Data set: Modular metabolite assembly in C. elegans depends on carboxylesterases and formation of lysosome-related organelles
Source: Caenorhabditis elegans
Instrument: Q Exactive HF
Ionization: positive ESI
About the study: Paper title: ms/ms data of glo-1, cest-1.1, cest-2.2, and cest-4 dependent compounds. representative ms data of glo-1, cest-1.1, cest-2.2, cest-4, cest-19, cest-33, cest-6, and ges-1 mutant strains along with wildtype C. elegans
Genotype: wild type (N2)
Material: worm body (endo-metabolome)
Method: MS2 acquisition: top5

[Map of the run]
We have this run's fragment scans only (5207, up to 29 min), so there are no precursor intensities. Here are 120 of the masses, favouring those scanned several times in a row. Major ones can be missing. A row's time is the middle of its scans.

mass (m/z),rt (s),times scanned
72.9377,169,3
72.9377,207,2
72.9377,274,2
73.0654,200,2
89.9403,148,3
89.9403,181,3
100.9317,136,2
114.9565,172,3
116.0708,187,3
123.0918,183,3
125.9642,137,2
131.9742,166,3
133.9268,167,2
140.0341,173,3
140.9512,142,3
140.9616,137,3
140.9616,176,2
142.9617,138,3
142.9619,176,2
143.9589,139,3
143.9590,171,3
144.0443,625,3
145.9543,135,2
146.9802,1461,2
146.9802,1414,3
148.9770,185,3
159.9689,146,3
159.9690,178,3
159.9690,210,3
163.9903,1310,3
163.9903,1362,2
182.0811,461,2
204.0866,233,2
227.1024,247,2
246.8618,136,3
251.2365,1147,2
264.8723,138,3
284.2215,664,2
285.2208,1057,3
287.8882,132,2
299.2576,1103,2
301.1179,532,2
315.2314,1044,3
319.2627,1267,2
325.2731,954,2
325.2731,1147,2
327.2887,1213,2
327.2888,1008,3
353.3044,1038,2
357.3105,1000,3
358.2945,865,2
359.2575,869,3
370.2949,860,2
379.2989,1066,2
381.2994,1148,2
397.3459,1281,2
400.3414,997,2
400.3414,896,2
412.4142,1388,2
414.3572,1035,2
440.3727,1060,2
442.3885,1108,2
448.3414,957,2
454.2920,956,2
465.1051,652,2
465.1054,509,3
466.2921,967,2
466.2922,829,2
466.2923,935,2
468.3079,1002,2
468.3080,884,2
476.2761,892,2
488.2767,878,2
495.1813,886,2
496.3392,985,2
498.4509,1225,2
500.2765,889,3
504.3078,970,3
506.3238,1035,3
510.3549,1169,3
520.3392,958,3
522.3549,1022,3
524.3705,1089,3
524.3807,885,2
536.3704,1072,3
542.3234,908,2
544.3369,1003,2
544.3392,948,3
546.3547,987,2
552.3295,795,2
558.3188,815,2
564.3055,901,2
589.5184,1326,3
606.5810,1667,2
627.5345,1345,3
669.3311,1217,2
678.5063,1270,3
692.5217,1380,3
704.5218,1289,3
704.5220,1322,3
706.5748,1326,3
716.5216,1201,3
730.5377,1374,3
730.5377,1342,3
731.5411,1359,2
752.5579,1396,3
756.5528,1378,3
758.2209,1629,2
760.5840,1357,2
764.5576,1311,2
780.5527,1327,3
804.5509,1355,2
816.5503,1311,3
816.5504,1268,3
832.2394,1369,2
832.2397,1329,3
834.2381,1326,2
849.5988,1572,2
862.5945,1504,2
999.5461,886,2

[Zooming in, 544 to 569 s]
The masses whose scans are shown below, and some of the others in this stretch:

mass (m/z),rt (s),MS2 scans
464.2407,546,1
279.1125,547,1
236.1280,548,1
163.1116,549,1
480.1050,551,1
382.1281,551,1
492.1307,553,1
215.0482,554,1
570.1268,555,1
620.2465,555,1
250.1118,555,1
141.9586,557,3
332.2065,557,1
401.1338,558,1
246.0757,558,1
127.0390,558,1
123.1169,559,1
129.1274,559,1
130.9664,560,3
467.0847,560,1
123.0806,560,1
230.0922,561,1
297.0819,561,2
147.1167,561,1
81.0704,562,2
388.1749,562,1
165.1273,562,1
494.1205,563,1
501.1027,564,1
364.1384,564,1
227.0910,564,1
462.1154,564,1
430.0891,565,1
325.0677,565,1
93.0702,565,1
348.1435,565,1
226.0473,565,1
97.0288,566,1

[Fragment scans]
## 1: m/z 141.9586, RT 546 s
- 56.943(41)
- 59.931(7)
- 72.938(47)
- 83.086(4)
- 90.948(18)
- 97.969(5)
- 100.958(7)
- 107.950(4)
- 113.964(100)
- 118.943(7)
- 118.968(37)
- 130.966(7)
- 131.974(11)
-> Likely inorganic or metal-containing ion.

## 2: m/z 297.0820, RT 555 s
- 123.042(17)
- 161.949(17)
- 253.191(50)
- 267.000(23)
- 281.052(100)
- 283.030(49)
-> [M+Na]+ of C12H13F3N2O2; best candidate, uncertain: Fluzinamide, CNC(=O)N1CC(Oc2cccc(C(F)(F)F)c2)C1.

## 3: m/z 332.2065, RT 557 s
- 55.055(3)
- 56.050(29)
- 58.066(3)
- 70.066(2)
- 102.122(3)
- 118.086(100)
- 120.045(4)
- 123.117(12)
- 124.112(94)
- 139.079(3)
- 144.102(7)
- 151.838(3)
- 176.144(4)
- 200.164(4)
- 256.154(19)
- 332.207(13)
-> Ion C16H30NO6+, likely [M+H]+ of C16H29NO6; structure open.
Assigned peaks: m/z 332.207 C16H30NO6+ precursor; m/z 256.154 C13H22NO4+ (C3H8O2 lost); m/z 144.102 C7H14NO2+ (C9H16O4 lost); m/z 124.112 C8H14N+; m/z 123.117 C9H15+; m/z 118.086 C5H12NO2+; m/z 56.050 C3H6N+

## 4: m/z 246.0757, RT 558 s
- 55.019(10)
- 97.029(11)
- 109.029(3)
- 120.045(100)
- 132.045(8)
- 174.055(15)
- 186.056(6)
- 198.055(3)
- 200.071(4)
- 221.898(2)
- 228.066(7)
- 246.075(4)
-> The ion is C13H12NO4+.
Assigned peaks: m/z 246.075 C13H12NO4+ precursor; m/z 228.066 C13H10NO3+ (H2O lost); m/z 186.056 C11H8NO2+ (C2H4O2 lost); m/z 174.055 C10H8NO2+ (C3H4O2 lost); m/z 132.045 C8H6NO+ (C5H6O3 lost); m/z 120.045 C7H6NO+ (C6H6O3 lost); m/z 97.029 C5H5O2+ (C8H7NO2 lost); m/z 55.019 C3H3O+ (C10H9NO3 lost)

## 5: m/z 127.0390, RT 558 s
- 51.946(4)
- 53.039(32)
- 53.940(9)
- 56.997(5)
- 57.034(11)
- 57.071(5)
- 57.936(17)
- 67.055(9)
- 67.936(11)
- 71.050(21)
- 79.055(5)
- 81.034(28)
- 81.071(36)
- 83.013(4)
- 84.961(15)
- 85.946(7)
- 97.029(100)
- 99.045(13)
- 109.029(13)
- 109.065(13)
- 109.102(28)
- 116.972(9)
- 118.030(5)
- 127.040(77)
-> The ion is C6H7O3+.
Assigned peaks: m/z 127.040 C6H7O3+ precursor; m/z 109.029 C6H5O2+ (H2O lost); m/z 99.045 C5H7O2+ (CO lost); m/z 97.029 C5H5O2+ (CH2O lost); m/z 83.013 C4H3O2+ (C2H4O lost); m/z 81.034 C5H5O+ (CH2O2 lost); m/z 71.050 C4H7O+ (C2O2 lost); m/z 57.034 C3H5O+ (C3H2O2 lost); m/z 56.997 C2HO2+ (C4H6O lost); m/z 53.039 C4H5+ (C2H2O3 lost)

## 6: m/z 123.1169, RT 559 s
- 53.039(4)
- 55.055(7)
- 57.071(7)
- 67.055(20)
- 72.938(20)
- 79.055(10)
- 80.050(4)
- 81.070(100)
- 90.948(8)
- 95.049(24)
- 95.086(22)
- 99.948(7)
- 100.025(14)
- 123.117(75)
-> The ion is C9H15+.
Assigned peaks: m/z 123.117 C9H15+ precursor; m/z 95.086 C7H11+ (C2H4 lost); m/z 81.070 C6H9+ (C3H6 lost); m/z 79.055 C6H7+ (C3H8 lost); m/z 67.055 C5H7+ (C4H8 lost); m/z 57.071 C4H9+ (C5H6 lost); m/z 55.055 C4H7+ (C5H8 lost)

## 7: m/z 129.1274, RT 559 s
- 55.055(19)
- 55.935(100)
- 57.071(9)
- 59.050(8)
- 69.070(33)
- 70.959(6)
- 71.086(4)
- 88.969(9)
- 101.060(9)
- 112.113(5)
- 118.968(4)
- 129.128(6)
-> Ion C8H17O+, likely [M+H]+ of C8H16O; structure open.

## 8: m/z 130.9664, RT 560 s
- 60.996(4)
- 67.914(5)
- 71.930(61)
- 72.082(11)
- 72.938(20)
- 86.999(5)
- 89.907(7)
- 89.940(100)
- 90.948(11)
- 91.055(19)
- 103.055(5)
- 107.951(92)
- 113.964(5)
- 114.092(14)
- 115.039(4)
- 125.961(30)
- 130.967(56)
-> Likely inorganic or metal-containing ion.

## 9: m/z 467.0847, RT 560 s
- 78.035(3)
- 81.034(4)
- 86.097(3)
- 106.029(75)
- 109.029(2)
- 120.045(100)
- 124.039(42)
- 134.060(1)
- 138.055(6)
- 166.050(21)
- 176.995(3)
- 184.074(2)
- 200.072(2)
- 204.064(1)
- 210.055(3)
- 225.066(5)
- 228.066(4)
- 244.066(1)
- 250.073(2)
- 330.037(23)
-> Ion C19H20N2O10P+, likely [M+H]+ of C19H19N2O10P; structure open.
Assigned peaks: m/z 225.066 C13H9N2O2+; m/z 166.050 C8H8NO3+; m/z 138.055 C7H8NO2+; m/z 124.039 C6H6NO2+; m/z 120.045 C7H6NO+; m/z 106.029 C6H4NO+

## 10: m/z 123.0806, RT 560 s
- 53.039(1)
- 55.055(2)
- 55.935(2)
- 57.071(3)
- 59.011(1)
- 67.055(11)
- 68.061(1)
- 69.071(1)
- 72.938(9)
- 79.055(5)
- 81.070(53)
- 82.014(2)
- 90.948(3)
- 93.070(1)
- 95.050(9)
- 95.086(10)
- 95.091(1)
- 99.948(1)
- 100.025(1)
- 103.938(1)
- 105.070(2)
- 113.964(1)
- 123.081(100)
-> Ion C8H11O+, likely [M+H]+ of C8H10O; structure open.
Assigned peaks: m/z 123.081 C8H11O+ precursor; m/z 95.086 C7H11+ (CO lost); m/z 95.050 C6H7O+ (C2H4 lost); m/z 81.070 C6H9+ (C2H2O lost); m/z 79.055 C6H7+ (C2H4O lost); m/z 67.055 C5H7+ (C3H4O lost); m/z 57.071 C4H9+ (C4H2O lost)
Ranked candidates for C8H10O [M+H]+: 4-Ethylphenol, CCc1ccc(O)cc1 0.08; 1-Phenylethanol, CC(O)c1ccccc1 0.07; 2-Ethylphenol, CCc1ccccc1O 0.04; 2-Methylbenzyl alcohol, Cc1ccccc1CO 0.03; other 0.78

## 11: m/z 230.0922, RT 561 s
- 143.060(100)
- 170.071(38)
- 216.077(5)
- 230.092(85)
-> Ion C12H12N3O2+, likely [M+H]+ of C12H11N3O2; structure open. Likely class: Diazines.
Assigned peaks: m/z 230.092 C12H12N3O2+ precursor; m/z 216.077 C11H10N3O2+ (CH2 lost); m/z 170.071 C10H8N3+ (C2H4O2 lost); m/z 143.060 C9H7N2+ (C3H5NO2 lost)
Ranked candidates for C12H11N3O2 [M+H]+: methyl 6-anilinopyrimidine-4-carboxylate, COC(=O)c1cc(Nc2ccccc2)ncn1 0.13; methyl 3-amino-6-phenylpyrazine-2-carboxylate, COC(=O)c1nc(-c2ccccc2)cnc1N 0.07; other 0.80

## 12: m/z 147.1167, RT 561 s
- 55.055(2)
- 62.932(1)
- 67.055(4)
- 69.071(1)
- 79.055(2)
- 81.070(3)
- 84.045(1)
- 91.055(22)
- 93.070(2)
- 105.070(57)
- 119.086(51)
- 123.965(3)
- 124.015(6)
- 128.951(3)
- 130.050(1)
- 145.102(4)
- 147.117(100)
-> The ion is C11H15+.
Assigned peaks: m/z 147.117 C11H15+ precursor; m/z 119.086 C9H11+ (C2H4 lost); m/z 105.070 C8H9+ (C3H6 lost); m/z 91.055 C7H7+ (C4H8 lost); m/z 81.070 C6H9+ (C5H6 lost); m/z 67.055 C5H7+ (C6H8 lost); m/z 55.055 C4H7+ (C7H8 lost)

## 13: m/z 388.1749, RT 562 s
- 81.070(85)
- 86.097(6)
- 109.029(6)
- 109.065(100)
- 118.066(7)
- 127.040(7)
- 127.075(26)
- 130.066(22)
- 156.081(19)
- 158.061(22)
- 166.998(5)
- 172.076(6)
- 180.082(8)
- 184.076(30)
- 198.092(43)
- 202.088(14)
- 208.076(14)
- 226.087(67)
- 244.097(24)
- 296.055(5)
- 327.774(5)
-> Formula candidates: C21H26NO6+ 0.86. Under C21H26NO6+: assigned ions: 244.097 C14H14NO3+, 226.087 C14H12NO2+, 208.076 C14H10NO+, 202.088 C12H12NO2+, 198.092 C13H12NO+, 184.076 C12H10NO+, 180.082 C13H10N+, 172.076 C11H10NO+, 158.061 C10H8NO+, 156.081 C11H10N+, 130.066 C9H8N+, 127.075 C7H11O2+, 127.040 C6H7O3+, 118.066 C8H8N+, 109.065 C7H9O+, 109.029 C6H5O2+, 86.097 C5H12N+, 81.070 C6H9+.

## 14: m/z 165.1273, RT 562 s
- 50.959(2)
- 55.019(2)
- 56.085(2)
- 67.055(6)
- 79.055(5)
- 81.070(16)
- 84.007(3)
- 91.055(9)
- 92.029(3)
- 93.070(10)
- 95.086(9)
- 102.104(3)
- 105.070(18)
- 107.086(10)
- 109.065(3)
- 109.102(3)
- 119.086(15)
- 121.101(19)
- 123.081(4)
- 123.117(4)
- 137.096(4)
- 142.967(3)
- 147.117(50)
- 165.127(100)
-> The ion is C11H17O+. Likely class: Organooxygen compounds.
Assigned peaks: m/z 165.127 C11H17O+ precursor; m/z 147.117 C11H15+ (H2O lost); m/z 137.096 C9H13O+ (C2H4 lost); m/z 123.117 C9H15+ (C2H2O lost); m/z 123.081 C8H11O+ (C3H6 lost); m/z 121.101 C9H13+ (C2H4O lost); m/z 119.086 C9H11+ (C2H6O lost); m/z 109.102 C8H13+ (C3H4O lost); m/z 109.065 C7H9O+ (C4H8 lost); m/z 107.086 C8H11+ (C3H6O lost); m/z 105.070 C8H9+ (C3H8O lost); m/z 95.086 C7H11+ (C4H6O lost); m/z 93.070 C7H9+ (C4H8O lost); m/z 91.055 C7H7+ (C4H10O lost); m/z 81.070 C6H9+ (C5H8O lost); m/z 79.055 C6H7+ (C5H10O lost); m/z 67.055 C5H7+ (C6H10O lost); m/z 55.019 C3H3O+ (C8H14 lost)

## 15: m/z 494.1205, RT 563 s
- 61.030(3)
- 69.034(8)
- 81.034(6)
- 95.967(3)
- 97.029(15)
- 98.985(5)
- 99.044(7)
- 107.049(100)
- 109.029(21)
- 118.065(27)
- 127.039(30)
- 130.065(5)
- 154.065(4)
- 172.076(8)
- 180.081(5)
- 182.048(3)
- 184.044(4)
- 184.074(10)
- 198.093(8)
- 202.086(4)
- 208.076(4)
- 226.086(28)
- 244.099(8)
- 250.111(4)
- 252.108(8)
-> Low-mass fragments fit 127.039 C6H7O3+, 118.065 C8H8N+, 109.029 C6H5O2+, 107.049 C7H7O+, 99.044 C5H7O2+, 97.029 C5H5O2+, 81.034 C5H5O+, 69.034 C4H5O+.

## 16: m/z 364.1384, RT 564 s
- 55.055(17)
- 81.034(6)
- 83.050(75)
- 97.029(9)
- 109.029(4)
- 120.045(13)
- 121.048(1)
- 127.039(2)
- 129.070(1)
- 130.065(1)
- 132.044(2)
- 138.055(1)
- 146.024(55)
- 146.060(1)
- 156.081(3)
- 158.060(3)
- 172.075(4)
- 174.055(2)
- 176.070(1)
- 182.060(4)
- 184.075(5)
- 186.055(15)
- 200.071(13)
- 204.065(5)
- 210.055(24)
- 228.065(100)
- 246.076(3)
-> Low-mass fragments fit 97.029 C5H5O2+, 83.050 C5H7O+, 81.034 C5H5O+.

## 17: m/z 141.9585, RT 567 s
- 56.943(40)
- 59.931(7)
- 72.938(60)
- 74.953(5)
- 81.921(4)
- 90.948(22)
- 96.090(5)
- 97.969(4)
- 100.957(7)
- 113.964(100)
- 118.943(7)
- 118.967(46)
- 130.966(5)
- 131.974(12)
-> Likely inorganic or metal-containing ion.

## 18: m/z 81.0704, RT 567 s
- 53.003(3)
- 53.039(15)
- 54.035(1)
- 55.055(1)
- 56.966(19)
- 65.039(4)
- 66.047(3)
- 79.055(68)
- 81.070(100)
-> Losses from the precursor: C2H4 to 53.039. Low-mass fragments fit 79.055 C6H7+, 65.039 C5H5+.

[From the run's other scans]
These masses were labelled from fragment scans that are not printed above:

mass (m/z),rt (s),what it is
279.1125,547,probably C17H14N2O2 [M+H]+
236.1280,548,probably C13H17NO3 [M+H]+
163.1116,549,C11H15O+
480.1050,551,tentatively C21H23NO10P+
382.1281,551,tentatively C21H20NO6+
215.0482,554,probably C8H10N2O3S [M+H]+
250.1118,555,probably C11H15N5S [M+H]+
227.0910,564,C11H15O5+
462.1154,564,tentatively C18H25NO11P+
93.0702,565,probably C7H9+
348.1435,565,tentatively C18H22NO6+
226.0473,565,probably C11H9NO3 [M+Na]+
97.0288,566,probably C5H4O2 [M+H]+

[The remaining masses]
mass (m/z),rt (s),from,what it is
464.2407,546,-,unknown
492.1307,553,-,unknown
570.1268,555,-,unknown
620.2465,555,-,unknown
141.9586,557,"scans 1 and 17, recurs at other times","probably an inorganic or metal-containing ion (perhaps background, or a peak's tail)"
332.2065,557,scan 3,probably C16H29NO6 [M+H]+
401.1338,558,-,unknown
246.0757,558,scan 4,C13H12NO4+
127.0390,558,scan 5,C6H7O3+
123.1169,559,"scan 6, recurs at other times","C9H15+ (perhaps background, or a peak's tail)"
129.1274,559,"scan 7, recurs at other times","probably C8H16O [M+H]+ (perhaps background, or a peak's tail)"
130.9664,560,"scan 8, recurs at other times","probably an inorganic or metal-containing ion (perhaps background, or a peak's tail)"
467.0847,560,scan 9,probably C19H19N2O10P [M+H]+
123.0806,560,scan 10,probably C8H10O [M+H]+
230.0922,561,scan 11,probably C12H11N3O2 [M+H]+
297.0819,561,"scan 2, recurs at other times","tentatively Fluzinamide, C12H13F3N2O2 [M+Na]+ (perhaps background, or a peak's tail)"
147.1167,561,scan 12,C11H15+
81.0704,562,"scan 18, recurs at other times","unknown (perhaps background, or a peak's tail)"
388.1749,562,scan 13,unknown
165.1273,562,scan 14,C11H17O+
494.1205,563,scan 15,unknown
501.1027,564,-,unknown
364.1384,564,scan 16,unknown
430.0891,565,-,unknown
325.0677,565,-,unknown